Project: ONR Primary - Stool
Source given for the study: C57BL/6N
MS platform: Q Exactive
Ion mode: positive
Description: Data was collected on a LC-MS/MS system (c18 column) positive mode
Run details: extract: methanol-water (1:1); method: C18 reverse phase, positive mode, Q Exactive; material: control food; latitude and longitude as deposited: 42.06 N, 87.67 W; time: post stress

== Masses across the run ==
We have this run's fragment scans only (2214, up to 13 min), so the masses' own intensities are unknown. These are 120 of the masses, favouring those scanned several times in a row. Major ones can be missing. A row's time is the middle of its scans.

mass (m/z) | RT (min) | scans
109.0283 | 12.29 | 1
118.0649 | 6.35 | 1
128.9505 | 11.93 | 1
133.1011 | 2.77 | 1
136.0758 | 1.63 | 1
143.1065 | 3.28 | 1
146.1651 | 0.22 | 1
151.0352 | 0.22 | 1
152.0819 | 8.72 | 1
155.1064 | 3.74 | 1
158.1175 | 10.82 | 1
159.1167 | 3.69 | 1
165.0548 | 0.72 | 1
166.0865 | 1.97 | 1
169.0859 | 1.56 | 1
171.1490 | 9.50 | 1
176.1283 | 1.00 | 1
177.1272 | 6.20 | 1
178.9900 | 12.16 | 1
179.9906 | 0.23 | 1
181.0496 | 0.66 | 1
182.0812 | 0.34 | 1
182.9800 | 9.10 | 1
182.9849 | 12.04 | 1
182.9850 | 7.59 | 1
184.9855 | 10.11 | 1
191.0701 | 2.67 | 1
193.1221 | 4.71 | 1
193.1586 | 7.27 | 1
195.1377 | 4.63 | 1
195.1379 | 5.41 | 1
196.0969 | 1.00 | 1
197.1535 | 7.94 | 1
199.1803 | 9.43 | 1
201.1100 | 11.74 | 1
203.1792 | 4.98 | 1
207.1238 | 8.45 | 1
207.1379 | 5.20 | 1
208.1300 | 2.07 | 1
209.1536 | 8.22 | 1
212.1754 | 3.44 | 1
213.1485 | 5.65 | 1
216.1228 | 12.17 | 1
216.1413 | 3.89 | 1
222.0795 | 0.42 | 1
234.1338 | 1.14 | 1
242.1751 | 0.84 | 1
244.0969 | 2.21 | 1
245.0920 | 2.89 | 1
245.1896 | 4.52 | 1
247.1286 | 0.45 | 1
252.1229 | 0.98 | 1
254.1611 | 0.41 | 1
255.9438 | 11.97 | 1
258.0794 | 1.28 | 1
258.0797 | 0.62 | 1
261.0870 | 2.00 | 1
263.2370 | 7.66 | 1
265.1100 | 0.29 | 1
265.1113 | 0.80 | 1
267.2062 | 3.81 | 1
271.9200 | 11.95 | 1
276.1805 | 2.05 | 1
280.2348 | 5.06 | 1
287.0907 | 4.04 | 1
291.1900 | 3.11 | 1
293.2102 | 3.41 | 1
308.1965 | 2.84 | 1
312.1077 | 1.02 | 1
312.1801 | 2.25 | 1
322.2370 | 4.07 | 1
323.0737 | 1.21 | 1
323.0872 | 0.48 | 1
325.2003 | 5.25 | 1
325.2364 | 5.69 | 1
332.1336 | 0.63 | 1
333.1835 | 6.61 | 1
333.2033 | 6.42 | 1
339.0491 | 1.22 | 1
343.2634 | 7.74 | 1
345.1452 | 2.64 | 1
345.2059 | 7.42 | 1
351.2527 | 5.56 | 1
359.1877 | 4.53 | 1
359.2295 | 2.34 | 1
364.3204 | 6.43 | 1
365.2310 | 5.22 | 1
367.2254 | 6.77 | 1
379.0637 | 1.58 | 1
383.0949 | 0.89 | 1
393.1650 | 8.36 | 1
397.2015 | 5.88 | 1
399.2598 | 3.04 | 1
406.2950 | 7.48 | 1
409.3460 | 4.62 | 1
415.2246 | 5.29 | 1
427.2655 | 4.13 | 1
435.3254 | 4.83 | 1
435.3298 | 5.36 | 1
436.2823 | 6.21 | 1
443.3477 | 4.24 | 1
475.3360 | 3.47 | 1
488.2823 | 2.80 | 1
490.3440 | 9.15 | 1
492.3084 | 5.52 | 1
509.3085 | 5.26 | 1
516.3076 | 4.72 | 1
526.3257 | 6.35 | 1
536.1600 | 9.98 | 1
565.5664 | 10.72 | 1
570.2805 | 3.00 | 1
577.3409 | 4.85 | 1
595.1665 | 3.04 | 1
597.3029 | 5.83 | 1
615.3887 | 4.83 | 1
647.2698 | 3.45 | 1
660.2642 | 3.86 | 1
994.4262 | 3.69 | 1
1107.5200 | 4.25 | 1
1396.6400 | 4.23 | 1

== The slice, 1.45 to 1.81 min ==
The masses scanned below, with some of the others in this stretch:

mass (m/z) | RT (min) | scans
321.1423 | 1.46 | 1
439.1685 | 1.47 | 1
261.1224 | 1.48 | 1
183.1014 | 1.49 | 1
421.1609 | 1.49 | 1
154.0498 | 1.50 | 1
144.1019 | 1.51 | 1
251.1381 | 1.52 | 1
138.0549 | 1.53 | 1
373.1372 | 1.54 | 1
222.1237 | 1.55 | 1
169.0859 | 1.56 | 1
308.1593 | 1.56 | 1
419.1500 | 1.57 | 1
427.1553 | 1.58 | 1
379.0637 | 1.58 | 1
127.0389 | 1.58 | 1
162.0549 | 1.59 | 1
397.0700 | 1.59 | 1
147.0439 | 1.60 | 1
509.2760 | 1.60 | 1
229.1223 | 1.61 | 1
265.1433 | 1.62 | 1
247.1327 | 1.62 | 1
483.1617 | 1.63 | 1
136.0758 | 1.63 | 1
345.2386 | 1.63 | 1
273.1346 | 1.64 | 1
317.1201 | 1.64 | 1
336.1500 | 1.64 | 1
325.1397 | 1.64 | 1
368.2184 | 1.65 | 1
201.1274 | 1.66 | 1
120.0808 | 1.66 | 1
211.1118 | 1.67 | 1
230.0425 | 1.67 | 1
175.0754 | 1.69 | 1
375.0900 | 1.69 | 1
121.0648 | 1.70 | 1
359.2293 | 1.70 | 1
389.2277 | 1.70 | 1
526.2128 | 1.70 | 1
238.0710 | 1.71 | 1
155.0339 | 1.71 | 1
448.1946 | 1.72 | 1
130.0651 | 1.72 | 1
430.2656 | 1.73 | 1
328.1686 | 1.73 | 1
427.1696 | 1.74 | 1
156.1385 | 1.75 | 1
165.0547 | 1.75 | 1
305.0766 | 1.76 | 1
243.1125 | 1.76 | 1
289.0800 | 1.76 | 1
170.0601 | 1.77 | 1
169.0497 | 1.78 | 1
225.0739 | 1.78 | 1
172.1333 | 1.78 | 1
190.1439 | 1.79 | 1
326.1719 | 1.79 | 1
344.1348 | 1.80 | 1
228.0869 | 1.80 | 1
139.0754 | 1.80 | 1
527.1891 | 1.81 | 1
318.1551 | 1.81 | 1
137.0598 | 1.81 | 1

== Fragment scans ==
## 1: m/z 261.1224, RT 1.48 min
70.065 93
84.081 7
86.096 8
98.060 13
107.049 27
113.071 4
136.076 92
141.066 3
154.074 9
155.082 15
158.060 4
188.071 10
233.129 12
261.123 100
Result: [M+H]+ of cyclo(tyrosyl-prolyl) (C14H16N2O3); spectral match. O=C1C(Cc2ccc(O)cc2)N=C(O)C2CCCN12.
Peak formulas, by exact mass:
  70.065 C4H8N+ pyrrolinium (proline/pyrrolidine immonium)
  98.060 C5H8NO+
  107.049 C7H7O+ hydroxybenzyl
  113.071 C5H9N2O+
  136.076 C8H10NO+ tyrosine immonium
  155.082 C7H11N2O2+ from *C1N=C(O)C2CCCN2C1=O
  233.129 C13H17N2O2+ (loss of CO)
  261.123 C14H17N2O3+ precursor

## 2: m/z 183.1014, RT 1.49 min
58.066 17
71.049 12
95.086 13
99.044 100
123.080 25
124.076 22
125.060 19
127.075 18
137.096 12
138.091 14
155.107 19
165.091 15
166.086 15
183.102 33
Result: The ion is C10H15O3+. (p = 1.00).
Peak formulas, by exact mass:
  71.049 C4H7O+
  95.086 C7H11+ (loss of C3H4O3)
  99.044 C5H7O2+ (loss of C5H8O)
  123.080 C8H11O+ (loss of C2H4O2)
  125.060 C7H9O2+ (loss of C3H6O)
  127.075 C7H11O2+ (loss of C3H4O)
  137.096 C9H13O+ (loss of CH2O2)
  155.107 C9H15O2+ (loss of CO)
  165.091 C10H13O2+ (loss of H2O)
  183.102 C10H15O3+ precursor

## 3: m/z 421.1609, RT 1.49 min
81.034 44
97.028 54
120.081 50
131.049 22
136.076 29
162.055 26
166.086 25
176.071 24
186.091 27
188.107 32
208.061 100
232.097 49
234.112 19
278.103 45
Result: Best ion formula, uncertain: C20H25N2O8+. (p = 0.70).
Peak formulas, by exact mass:
  81.034 C5H5O+
  97.028 C5H5O2+
  120.081 C8H10N+
  131.049 C9H7O+
  136.076 C8H10NO+
  162.055 C9H8NO2+
  166.086 C9H12NO2+
  176.071 C10H10NO2+
  186.091 C12H12NO+
  188.107 C12H14NO+
  208.061 C10H10NO4+
  232.097 C13H14NO3+
  234.112 C13H16NO3+
  278.103 C14H16NO5+

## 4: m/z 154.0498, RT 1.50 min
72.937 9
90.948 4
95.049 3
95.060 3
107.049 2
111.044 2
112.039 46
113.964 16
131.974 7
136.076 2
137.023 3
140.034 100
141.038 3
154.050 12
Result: Likely formula C7H7NO3 ([M+H]+, ion C7H8NO3+). (p = 0.98).
Peak formulas, by exact mass:
  112.039 C5H6NO2+ (loss of C2H2O)
  140.034 C6H6NO3+ (loss of CH2)
  154.050 C7H8NO3+ precursor
Candidates for C7H7NO3 [M+H]+, with the chance of each:
  methyl 3-hydroxypyridine-2-carboxylate, COC(=O)c1ncccc1O (0.09)
  methyl 5-hydroxypyridine-2-carboxylate, COC(=O)c1ccc(O)cn1 (0.06)
  methyl 4-methylidene-5-oxo-1H-pyrrole-2-carboxylate, C=C1C=C(C(=O)OC)NC1=O (0.03)
  other (0.82)

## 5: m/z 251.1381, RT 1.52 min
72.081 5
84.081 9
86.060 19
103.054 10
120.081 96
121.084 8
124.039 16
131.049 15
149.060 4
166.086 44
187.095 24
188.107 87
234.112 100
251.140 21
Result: Likely formula C13H18N2O3 ([M+H]+, ion C13H19N2O3+). (p = 0.94). Likely class: Carboxylic acids and derivatives.
Peak formulas, by exact mass:
  72.081 C4H10N+
  84.081 C5H10N+
  86.060 C4H8NO+
  103.054 C8H7+
  120.081 C8H10N+
  124.039 C6H6NO2+
  131.049 C9H7O+
  149.060 C9H9O2+
  166.086 C9H12NO2+ (loss of C4H7NO)
  188.107 C12H14NO+ (loss of CH5NO2)
  234.112 C13H16NO3+ (loss of NH3)
  251.140 C13H19N2O3+ precursor
Candidates for C13H18N2O3 [M+H]+, with the chance of each:
  2-(4-aminobutanoylamino)-3-phenylpropanoic acid, NCCCC(=O)NC(Cc1ccccc1)C(=O)O (in silico) (0.21)
  other (0.79)

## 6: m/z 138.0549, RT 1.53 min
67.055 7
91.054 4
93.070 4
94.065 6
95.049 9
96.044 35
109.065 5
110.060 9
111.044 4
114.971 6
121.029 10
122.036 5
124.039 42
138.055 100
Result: The ion is C7H8NO2+. (p = 1.00).
Peak formulas, by exact mass:
  67.055 C5H7+ (loss of C2HNO2)
  94.065 C6H8N+ (loss of CO2)
  95.049 C6H7O+ (loss of HNCO)
  96.044 C5H6NO+ (loss of C2H2O)
  110.060 C6H8NO+ (loss of CO)
  111.044 C6H7O2+ (loss of HCN)
  121.029 C7H5O2+ (loss of NH3)
  122.036 C7H6O2+•
  124.039 C6H6NO2+ (loss of CH2)
  138.055 C7H8NO2+ precursor

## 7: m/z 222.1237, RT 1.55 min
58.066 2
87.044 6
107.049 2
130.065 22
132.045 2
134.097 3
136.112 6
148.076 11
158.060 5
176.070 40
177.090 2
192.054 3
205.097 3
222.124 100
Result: Best ion formula, uncertain: C11H16N3O2+. (p = 0.87).
Peak formulas, by exact mass:
  58.066 C3H8N+
  87.044 C4H7O2+
  107.049 C7H7O+
  130.065 C9H8N+ (loss of C2H8N2O2)
  132.045 C8H6NO+ (loss of C3H10N2O)
  134.097 C9H12N+ (loss of C2H4N2O2)
  136.112 C9H14N+ (loss of C2H2N2O2)
  148.076 C9H10NO+ (loss of C2H6N2O)
  158.060 C10H8NO+
  176.070 C10H10NO2+ (loss of CH6N2)
  205.097 C11H13N2O2+ (loss of NH3)
  222.124 C11H16N3O2+ precursor

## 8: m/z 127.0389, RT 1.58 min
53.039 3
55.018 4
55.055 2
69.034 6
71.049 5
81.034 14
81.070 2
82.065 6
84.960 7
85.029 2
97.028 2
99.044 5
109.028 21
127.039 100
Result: The ion is C6H7O3+. (p = 1.00).
Peak formulas, by exact mass:
  53.039 C4H5+ (loss of C2H2O3)
  55.018 C3H3O+ (loss of C3H4O2)
  55.055 C4H7+ (loss of C2O3)
  69.034 C4H5O+ (loss of C2H2O2)
  71.049 C4H7O+ (loss of C2O2)
  81.034 C5H5O+ (loss of CH2O2)
  85.029 C4H5O2+ (loss of C2H2O)
  97.028 C5H5O2+ (loss of CH2O)
  99.044 C5H7O2+ (loss of CO)
  109.028 C6H5O2+ (loss of H2O)
  127.039 C6H7O3+ precursor

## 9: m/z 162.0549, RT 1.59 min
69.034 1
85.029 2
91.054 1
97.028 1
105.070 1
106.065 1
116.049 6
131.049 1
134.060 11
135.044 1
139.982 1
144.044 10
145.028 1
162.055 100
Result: The ion is C9H8NO2+. (p = 1.00).
Peak formulas, by exact mass:
  69.034 C4H5O+ (loss of C5H3NO)
  85.029 C4H5O2+ (loss of C5H3N)
  91.054 C7H7+ (loss of C2HNO2)
  97.028 C5H5O2+ (loss of C4H3N)
  106.065 C7H8N+ (loss of C2O2)
  116.049 C8H6N+ (loss of CH2O2)
  134.060 C8H8NO+ (loss of CO)
  135.044 C8H7O2+ (loss of HCN)
  144.044 C9H6NO+ (loss of H2O)
  145.028 C9H5O2+ (loss of NH3)
  162.055 C9H8NO2+ precursor

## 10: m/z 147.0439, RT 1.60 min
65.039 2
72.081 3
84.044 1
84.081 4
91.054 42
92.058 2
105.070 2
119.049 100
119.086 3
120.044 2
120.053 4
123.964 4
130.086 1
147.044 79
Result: The ion is C9H7O2+. (p = 1.00).
Peak formulas, by exact mass:
  91.054 C7H7+ (loss of C2O2)
  119.049 C8H7O+ (loss of CO)
  147.044 C9H7O2+ precursor

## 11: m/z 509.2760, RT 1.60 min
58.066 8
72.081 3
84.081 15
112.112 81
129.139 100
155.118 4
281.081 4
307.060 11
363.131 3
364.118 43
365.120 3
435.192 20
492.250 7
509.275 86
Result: Likely formula C28H36N4O5 ([M+H]+, ion C28H37N4O5+). (p = 0.98).
Peak formulas, by exact mass:
  58.066 C3H8N+
  84.081 C5H10N+
  112.112 C7H14N+
  129.139 C7H17N2+
  307.060 C18H11O5+
  364.118 C21H18NO5+
  435.192 C25H27N2O5+ (loss of C3H10N2)
  492.250 C28H34N3O5+ (loss of NH3)
  509.275 C28H37N4O5+ precursor

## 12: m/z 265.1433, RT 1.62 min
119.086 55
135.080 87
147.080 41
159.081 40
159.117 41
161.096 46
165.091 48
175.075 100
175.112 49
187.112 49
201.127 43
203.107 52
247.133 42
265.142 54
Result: Formula only (level 4): ion C15H21O4+; adduct uncertain.
Peak formulas, by exact mass:
  119.086 C9H11+
  135.080 C9H11O+
  147.080 C10H11O+
  159.081 C11H11O+
  159.117 C12H15+
  161.096 C11H13O+
  165.091 C10H13O2+
  175.075 C11H11O2+ (loss of C4H10O2)
  175.112 C12H15O+ (loss of C3H6O3)
  187.112 C13H15O+ (loss of C2H6O3)
  201.127 C14H17O+ (loss of CH2O2 + H2O)
  203.107 C13H15O2+ (loss of C2H6O2)
  247.133 C15H19O3+ (loss of H2O)
  265.142 C15H21O4+ precursor

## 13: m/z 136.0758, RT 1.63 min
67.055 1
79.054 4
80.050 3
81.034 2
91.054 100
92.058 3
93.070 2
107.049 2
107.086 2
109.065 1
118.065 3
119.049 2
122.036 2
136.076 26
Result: The ion is C8H10NO+. (p = 1.00).
Peak formulas, by exact mass:
  79.054 C6H7+ (loss of C2H3NO)
  91.054 C7H7+ (loss of CH3NO)
  136.076 C8H10NO+ precursor

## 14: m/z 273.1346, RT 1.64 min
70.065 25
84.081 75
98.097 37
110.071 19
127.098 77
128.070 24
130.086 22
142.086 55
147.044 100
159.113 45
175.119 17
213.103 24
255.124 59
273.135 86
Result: Likely formula C14H16N4O2 ([M+H]+, ion C14H17N4O2+). (p = 0.93).
Peak formulas, by exact mass:
  70.065 C4H8N+
  84.081 C5H10N+
  98.097 C6H12N+
  110.071 C5H8N3+
  127.098 C5H11N4+
  128.070 C6H10NO2+
  130.086 C6H12NO2+
  142.086 C7H12NO2+
  147.044 C9H7O2+
  213.103 C13H13N2O+ (loss of CH4N2O)
  255.124 C14H15N4O+ (loss of H2O)
  273.135 C14H17N4O2+ precursor

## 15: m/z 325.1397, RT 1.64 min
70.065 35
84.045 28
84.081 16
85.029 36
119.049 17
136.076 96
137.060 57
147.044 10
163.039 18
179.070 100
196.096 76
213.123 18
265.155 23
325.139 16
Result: Likely formula C15H20N2O6 ([M+H]+, ion C15H21N2O6+). (p = 0.96). Likely class: Carboxylic acids and derivatives.
Peak formulas, by exact mass:
  70.065 C4H8N+
  84.045 C4H6NO+
  84.081 C5H10N+
  85.029 C4H5O2+
  119.049 C8H7O+
  136.076 C8H10NO+
  137.060 C8H9O2+
  147.044 C9H7O2+
  163.039 C9H7O3+
  179.070 C10H11O3+
  196.096 C10H14NO3+
  213.123 C10H17N2O3+
  325.139 C15H21N2O6+ precursor
Candidates for C15H20N2O6 [M+H]+, with the chance of each:
  COC(=O)C(Cc1ccc(O)cc1)NC(=O)CCC(N)C(=O)O (in silico) (0.20)
  other (0.80)

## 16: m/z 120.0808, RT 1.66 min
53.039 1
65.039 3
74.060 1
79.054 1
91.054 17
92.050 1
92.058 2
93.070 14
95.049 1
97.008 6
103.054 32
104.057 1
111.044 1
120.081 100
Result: The ion is C8H10N+. (p = 1.00).
Peak formulas, by exact mass:
  65.039 C5H5+ (loss of C3H5N)
  91.054 C7H7+ (loss of CH3N)
  93.070 C7H9+ (loss of HCN)
  103.054 C8H7+ (loss of NH3)
  120.081 C8H10N+ precursor

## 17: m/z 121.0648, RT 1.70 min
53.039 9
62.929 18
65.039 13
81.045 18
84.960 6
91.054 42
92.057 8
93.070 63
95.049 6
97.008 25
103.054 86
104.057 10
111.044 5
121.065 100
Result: The ion is C8H9O+. (p = 1.00).
Peak formulas, by exact mass:
  53.039 C4H5+ (loss of C4H4O)
  65.039 C5H5+ (loss of C3H4O)
  91.054 C7H7+ (loss of CH2O)
  93.070 C7H9+ (loss of CO)
  95.049 C6H7O+ (loss of C2H2)
  103.054 C8H7+ (loss of H2O)
  121.065 C8H9O+ precursor

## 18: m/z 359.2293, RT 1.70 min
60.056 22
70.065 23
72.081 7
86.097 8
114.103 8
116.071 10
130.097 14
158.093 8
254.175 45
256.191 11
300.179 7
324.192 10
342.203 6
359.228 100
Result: Likely formula C16H30N4O5 ([M+H]+, ion C16H31N4O5+). This scan alone may not settle the call. (p = 0.70).
Peak formulas, by exact mass:
  70.065 C4H8N+
  72.081 C4H10N+
  86.097 C5H12N+
  114.103 C5H12N3+
  116.071 C5H10NO2+
  130.097 C5H12N3O+
  158.093 C6H12N3O2+
  254.175 C14H24NO3+
  256.191 C14H26NO3+
  324.192 C16H26N3O4+ (loss of H2O + NH3)
  342.203 C16H28N3O5+ (loss of NH3)
  359.228 C16H31N4O5+ precursor
Candidates for C16H30N4O5 [M+H]+, with the chance of each:
  Gln-Leu-Val, CC(C)CC(NC(=O)C(N)CCC(N)=O)C(=O)NC(C(=O)O)C(C)C (0.08)
  Gln-Ile-Val, CCC(C)C(NC(=O)C(N)CCC(N)=O)C(=O)NC(C(=O)O)C(C)C (0.05)
  other (0.87)

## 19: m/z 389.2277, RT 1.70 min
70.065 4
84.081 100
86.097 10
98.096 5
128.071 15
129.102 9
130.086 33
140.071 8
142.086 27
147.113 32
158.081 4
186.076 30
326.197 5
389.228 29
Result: Likely formula C18H32N2O7 ([M+H]+, ion C18H33N2O7+). (p = 0.91). Likely class: Carboxylic acids and derivatives.
Peak formulas, by exact mass:
  70.065 C4H8N+
  84.081 C5H10N+
  86.097 C5H12N+
  98.096 C6H12N+
  128.071 C6H10NO2+
  129.102 C6H13N2O+
  130.086 C6H12NO2+
  140.071 C7H10NO2+
  142.086 C7H12NO2+
  147.113 C6H15N2O2+
  158.081 C7H12NO3+
  186.076 C8H12NO4+
  326.197 C17H28NO5+ (loss of CH5NO2)
  389.228 C18H33N2O7+ precursor

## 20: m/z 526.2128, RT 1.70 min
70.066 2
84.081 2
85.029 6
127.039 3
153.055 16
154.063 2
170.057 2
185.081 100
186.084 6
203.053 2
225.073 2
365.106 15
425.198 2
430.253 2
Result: Likely formula C21H32O14 ([M+NH4]+, ion C21H36NO14+). (p = 0.99).
Peak formulas, by exact mass:
  85.029 C4H5O2+
  153.055 C8H9O3+
  185.081 C9H13O4+

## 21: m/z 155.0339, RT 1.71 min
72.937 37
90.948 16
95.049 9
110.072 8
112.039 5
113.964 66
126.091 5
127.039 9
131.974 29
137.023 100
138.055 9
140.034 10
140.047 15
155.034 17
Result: [M+H]+ of C7H6O4; a weak lead is 2,5-dihydroxybenzoic acid, O=C(O)c1cc(O)ccc1O or something close to it. Much of the strong signal is not assigned to this ion.

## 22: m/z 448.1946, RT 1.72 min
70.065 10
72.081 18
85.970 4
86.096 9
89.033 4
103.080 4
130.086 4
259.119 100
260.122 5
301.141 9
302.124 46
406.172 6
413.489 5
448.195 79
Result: Tentatively NC1=NC2NCC(CNc3ccc(C(=O)NC(CCC(=O)O)C(=O)O)cc3)NC2C(=O)N1 (C19H25N7O6, [M+H]+). (p = 0.55). Likely class: Carboxylic acids and derivatives.
Peak formulas, by exact mass:
  70.065 C4H8N+
  72.081 C4H10N+
  86.096 C5H12N+
  130.086 C6H12NO2+
  301.141 C14H17N6O2+
  302.124 C14H16N5O3+
  406.172 C18H24N5O6+ (loss of CH2N2)
  448.195 C19H26N7O6+ precursor
Candidates for C19H25N7O6 [M+H]+, with the chance of each:
  NC1=NC2NCC(CNc3ccc(C(=O)NC(CCC(=O)O)C(=O)O)cc3)NC2C(=O)N1 (0.55)
  other (0.45)

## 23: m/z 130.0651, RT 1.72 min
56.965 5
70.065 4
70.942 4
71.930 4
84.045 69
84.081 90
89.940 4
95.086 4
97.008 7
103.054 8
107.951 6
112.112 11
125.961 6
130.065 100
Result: Best ion formula, uncertain: C9H8N+. This spectrum alone may not be enough to confirm it. Much of the strong signal is not assigned to this ion.

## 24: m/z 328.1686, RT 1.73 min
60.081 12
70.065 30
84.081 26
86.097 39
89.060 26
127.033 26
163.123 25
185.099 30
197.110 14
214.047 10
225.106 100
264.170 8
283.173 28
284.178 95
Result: Neutral losses: CO2 to 284.178. Candidate ion formulas, none certain: C15H26N3O3S+ 0.62. Top candidate: [M+H]+ of C15H25N3O3S. If C15H26N3O3S+: fragment formulas: 284.178 C14H26N3OS+, 264.170 C14H22N3O2+, 225.106 C11H17N2OS+, 197.110 C10H17N2S+, 185.099 C10H17OS+, 163.123 C10H15N2+, 127.033 C5H7N2S+, 86.097 C5H12N+, 84.081 C5H10N+, 70.065 C4H8N+, 60.081 C3H10N+. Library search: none.

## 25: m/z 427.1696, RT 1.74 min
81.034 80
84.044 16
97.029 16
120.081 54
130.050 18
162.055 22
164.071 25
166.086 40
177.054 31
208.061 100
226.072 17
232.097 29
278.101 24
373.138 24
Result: Neutral losses: 3 H2O to 373.138. Fragments with one fitting formula: 130.050 C5H8NO3+, 120.081 C8H10N+, 97.029 C5H5O2+, 84.044 C4H6NO+, 81.034 C5H5O+. Often a marker: 120.081 (phenylalanine immonium), 84.044 (glutamate or glutamine fragment); isomers are possible. Candidate ion formulas, none certain: C19H27N2O9+ 0.18. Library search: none.

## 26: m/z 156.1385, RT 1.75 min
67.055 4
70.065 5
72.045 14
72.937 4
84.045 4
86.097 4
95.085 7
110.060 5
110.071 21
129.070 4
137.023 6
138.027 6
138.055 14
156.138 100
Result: Best ion formula, uncertain: C9H18NO+. May be an in-source fragment.

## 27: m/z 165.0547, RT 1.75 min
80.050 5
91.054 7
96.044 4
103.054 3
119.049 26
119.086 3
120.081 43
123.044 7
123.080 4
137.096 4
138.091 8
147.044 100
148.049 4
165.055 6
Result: Neutral losses: H2O to 147.044, CH2O2 to 119.049. Fragments with one fitting formula: 123.044 C7H7O2+, 91.054 C7H7+. Formula: undetermined. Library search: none.

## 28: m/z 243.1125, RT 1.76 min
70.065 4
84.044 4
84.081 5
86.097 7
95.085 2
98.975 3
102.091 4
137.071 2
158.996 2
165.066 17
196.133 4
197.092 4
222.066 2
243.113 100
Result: Neutral losses: C6H6 to 165.066. Candidate ion formulas, none certain: C14H15N2O2+ 0.53. If C14H15N2O2+: peaks explained: 165.066 C8H9N2O2+, 137.071 C7H9N2O+, 95.085 C7H11+, 84.081 C5H10N+, 84.044 C4H6NO+, 70.065 C4H8N+. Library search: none.

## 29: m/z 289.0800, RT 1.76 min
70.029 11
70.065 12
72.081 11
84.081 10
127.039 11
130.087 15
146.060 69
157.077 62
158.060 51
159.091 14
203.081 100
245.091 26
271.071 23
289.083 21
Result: Best ion formula, uncertain: C14H13N2O5+. (p = 0.69).
Peak formulas, by exact mass:
  70.029 C3H4NO+
  70.065 C4H8N+
  127.039 C6H7O3+
  146.060 C9H8NO+
  157.077 C10H9N2+
  158.060 C10H8NO+
  159.091 C10H11N2+
  203.081 C11H11N2O2+ (loss of C3H2O3)
  245.091 C13H13N2O3+ (loss of CO2)
  271.071 C14H11N2O4+ (loss of H2O)
  289.083 C14H13N2O5+ precursor

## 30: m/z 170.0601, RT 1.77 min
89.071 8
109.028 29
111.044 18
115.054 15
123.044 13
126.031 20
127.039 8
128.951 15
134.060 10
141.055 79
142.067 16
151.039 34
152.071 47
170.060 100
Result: The ion is C11H8NO+. This scan alone may not settle the call.

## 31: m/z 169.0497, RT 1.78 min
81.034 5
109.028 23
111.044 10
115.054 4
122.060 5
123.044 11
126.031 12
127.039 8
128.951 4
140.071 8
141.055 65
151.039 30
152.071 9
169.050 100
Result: Likely formula C8H8O4 ([M+H]+, ion C8H9O4+). (p = 0.80).
Peak formulas, by exact mass:
  81.034 C5H5O+ (loss of C3H4O3)
  109.028 C6H5O2+ (loss of C2H4O2)
  111.044 C6H7O2+ (loss of C2H2O2)
  123.044 C7H7O2+ (loss of CH2O2)
  126.031 C6H6O3+•
  127.039 C6H7O3+ (loss of C2H2O)
  141.055 C7H9O3+ (loss of CO)
  151.039 C8H7O3+ (loss of H2O)
  169.050 C8H9O4+ precursor

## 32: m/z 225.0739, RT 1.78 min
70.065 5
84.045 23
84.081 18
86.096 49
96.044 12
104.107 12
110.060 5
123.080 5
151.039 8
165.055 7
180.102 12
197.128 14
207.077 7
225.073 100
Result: Fragments with one fitting formula: 123.080 C8H11O+, 96.044 C5H6NO+, 84.045 C4H6NO+, 70.065 C4H8N+. Often a marker: 84.045 (glutamate or glutamine fragment); isomers are possible. Formula: undetermined. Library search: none.

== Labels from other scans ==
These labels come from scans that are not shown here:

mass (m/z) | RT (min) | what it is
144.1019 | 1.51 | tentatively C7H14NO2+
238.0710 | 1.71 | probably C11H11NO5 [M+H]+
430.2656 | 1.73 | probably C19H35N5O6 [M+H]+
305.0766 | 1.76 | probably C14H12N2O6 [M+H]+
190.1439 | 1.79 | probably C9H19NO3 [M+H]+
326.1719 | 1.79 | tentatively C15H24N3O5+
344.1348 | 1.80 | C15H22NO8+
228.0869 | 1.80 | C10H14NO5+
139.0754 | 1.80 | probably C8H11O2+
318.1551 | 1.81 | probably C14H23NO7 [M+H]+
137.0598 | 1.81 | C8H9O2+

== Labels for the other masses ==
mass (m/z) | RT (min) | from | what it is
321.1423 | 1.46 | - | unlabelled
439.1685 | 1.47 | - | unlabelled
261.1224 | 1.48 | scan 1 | putatively cyclo(tyrosyl-prolyl), C14H16N2O3 [M+H]+
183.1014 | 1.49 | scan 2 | C10H15O3+
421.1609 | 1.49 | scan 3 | tentatively C20H25N2O8+
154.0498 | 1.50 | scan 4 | probably C7H7NO3 [M+H]+
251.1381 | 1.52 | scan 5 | probably C13H18N2O3 [M+H]+
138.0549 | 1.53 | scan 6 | C7H8NO2+
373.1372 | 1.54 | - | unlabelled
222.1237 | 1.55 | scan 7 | tentatively C11H16N3O2+
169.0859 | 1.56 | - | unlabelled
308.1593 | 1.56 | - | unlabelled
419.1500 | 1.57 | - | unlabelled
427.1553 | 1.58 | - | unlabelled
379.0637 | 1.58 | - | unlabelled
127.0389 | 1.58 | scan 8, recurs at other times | C6H7O3+ (perhaps background, or a peak's tail)
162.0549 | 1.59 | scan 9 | C9H8NO2+
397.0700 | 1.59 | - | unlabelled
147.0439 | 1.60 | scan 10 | C9H7O2+
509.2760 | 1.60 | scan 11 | probably C28H36N4O5 [M+H]+
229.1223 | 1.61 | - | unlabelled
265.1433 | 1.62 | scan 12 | C15H21O4+
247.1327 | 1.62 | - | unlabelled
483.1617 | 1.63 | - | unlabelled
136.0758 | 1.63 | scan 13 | C8H10NO+
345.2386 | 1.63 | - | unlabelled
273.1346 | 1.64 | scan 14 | probably C14H16N4O2 [M+H]+
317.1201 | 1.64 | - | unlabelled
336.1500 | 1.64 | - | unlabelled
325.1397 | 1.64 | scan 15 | probably C15H20N2O6 [M+H]+
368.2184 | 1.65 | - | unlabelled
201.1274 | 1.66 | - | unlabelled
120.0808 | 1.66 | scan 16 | C8H10N+
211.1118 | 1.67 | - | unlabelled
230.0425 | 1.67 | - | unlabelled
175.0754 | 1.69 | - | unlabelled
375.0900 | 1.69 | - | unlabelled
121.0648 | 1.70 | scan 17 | C8H9O+
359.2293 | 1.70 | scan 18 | probably C16H30N4O5 [M+H]+
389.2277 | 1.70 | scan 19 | probably C18H32N2O7 [M+H]+
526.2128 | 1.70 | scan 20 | probably C21H32O14 [M+NH4]+
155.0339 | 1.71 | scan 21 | tentatively 2,5-dihydroxybenzoic acid or an isomer, C7H6O4 [M+H]+ (the spectrum may be mixed)
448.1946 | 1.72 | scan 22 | tentatively NC1=NC2NCC(CNc3ccc(C(=O)NC(CCC(=O)O)C(=O)O)cc3)NC2C(=O)N1, C19H25N7O6 [M+H]+
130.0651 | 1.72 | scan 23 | tentatively C9H8N+ (the spectrum may be mixed)
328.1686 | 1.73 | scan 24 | unlabelled
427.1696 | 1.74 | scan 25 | unlabelled
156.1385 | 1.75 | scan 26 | tentatively C9H18NO+
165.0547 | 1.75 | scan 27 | unlabelled
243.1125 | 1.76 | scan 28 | unlabelled
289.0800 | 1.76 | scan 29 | tentatively C14H13N2O5+
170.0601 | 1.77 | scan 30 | probably C11H8NO+
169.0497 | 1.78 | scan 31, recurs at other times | probably C8H8O4 [M+H]+ (perhaps background, or a peak's tail)
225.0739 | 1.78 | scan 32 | unlabelled
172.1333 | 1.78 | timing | probably [M+H-H2O]+ of the molecule that gives 190.1439 (C9H19NO3)
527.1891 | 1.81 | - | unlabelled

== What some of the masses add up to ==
- At 1.79 min, 2 masses probably come from one molecule, C9H19NO3: 190.1439 [M+H]+ and 172.1333 [M+H-H2O]+.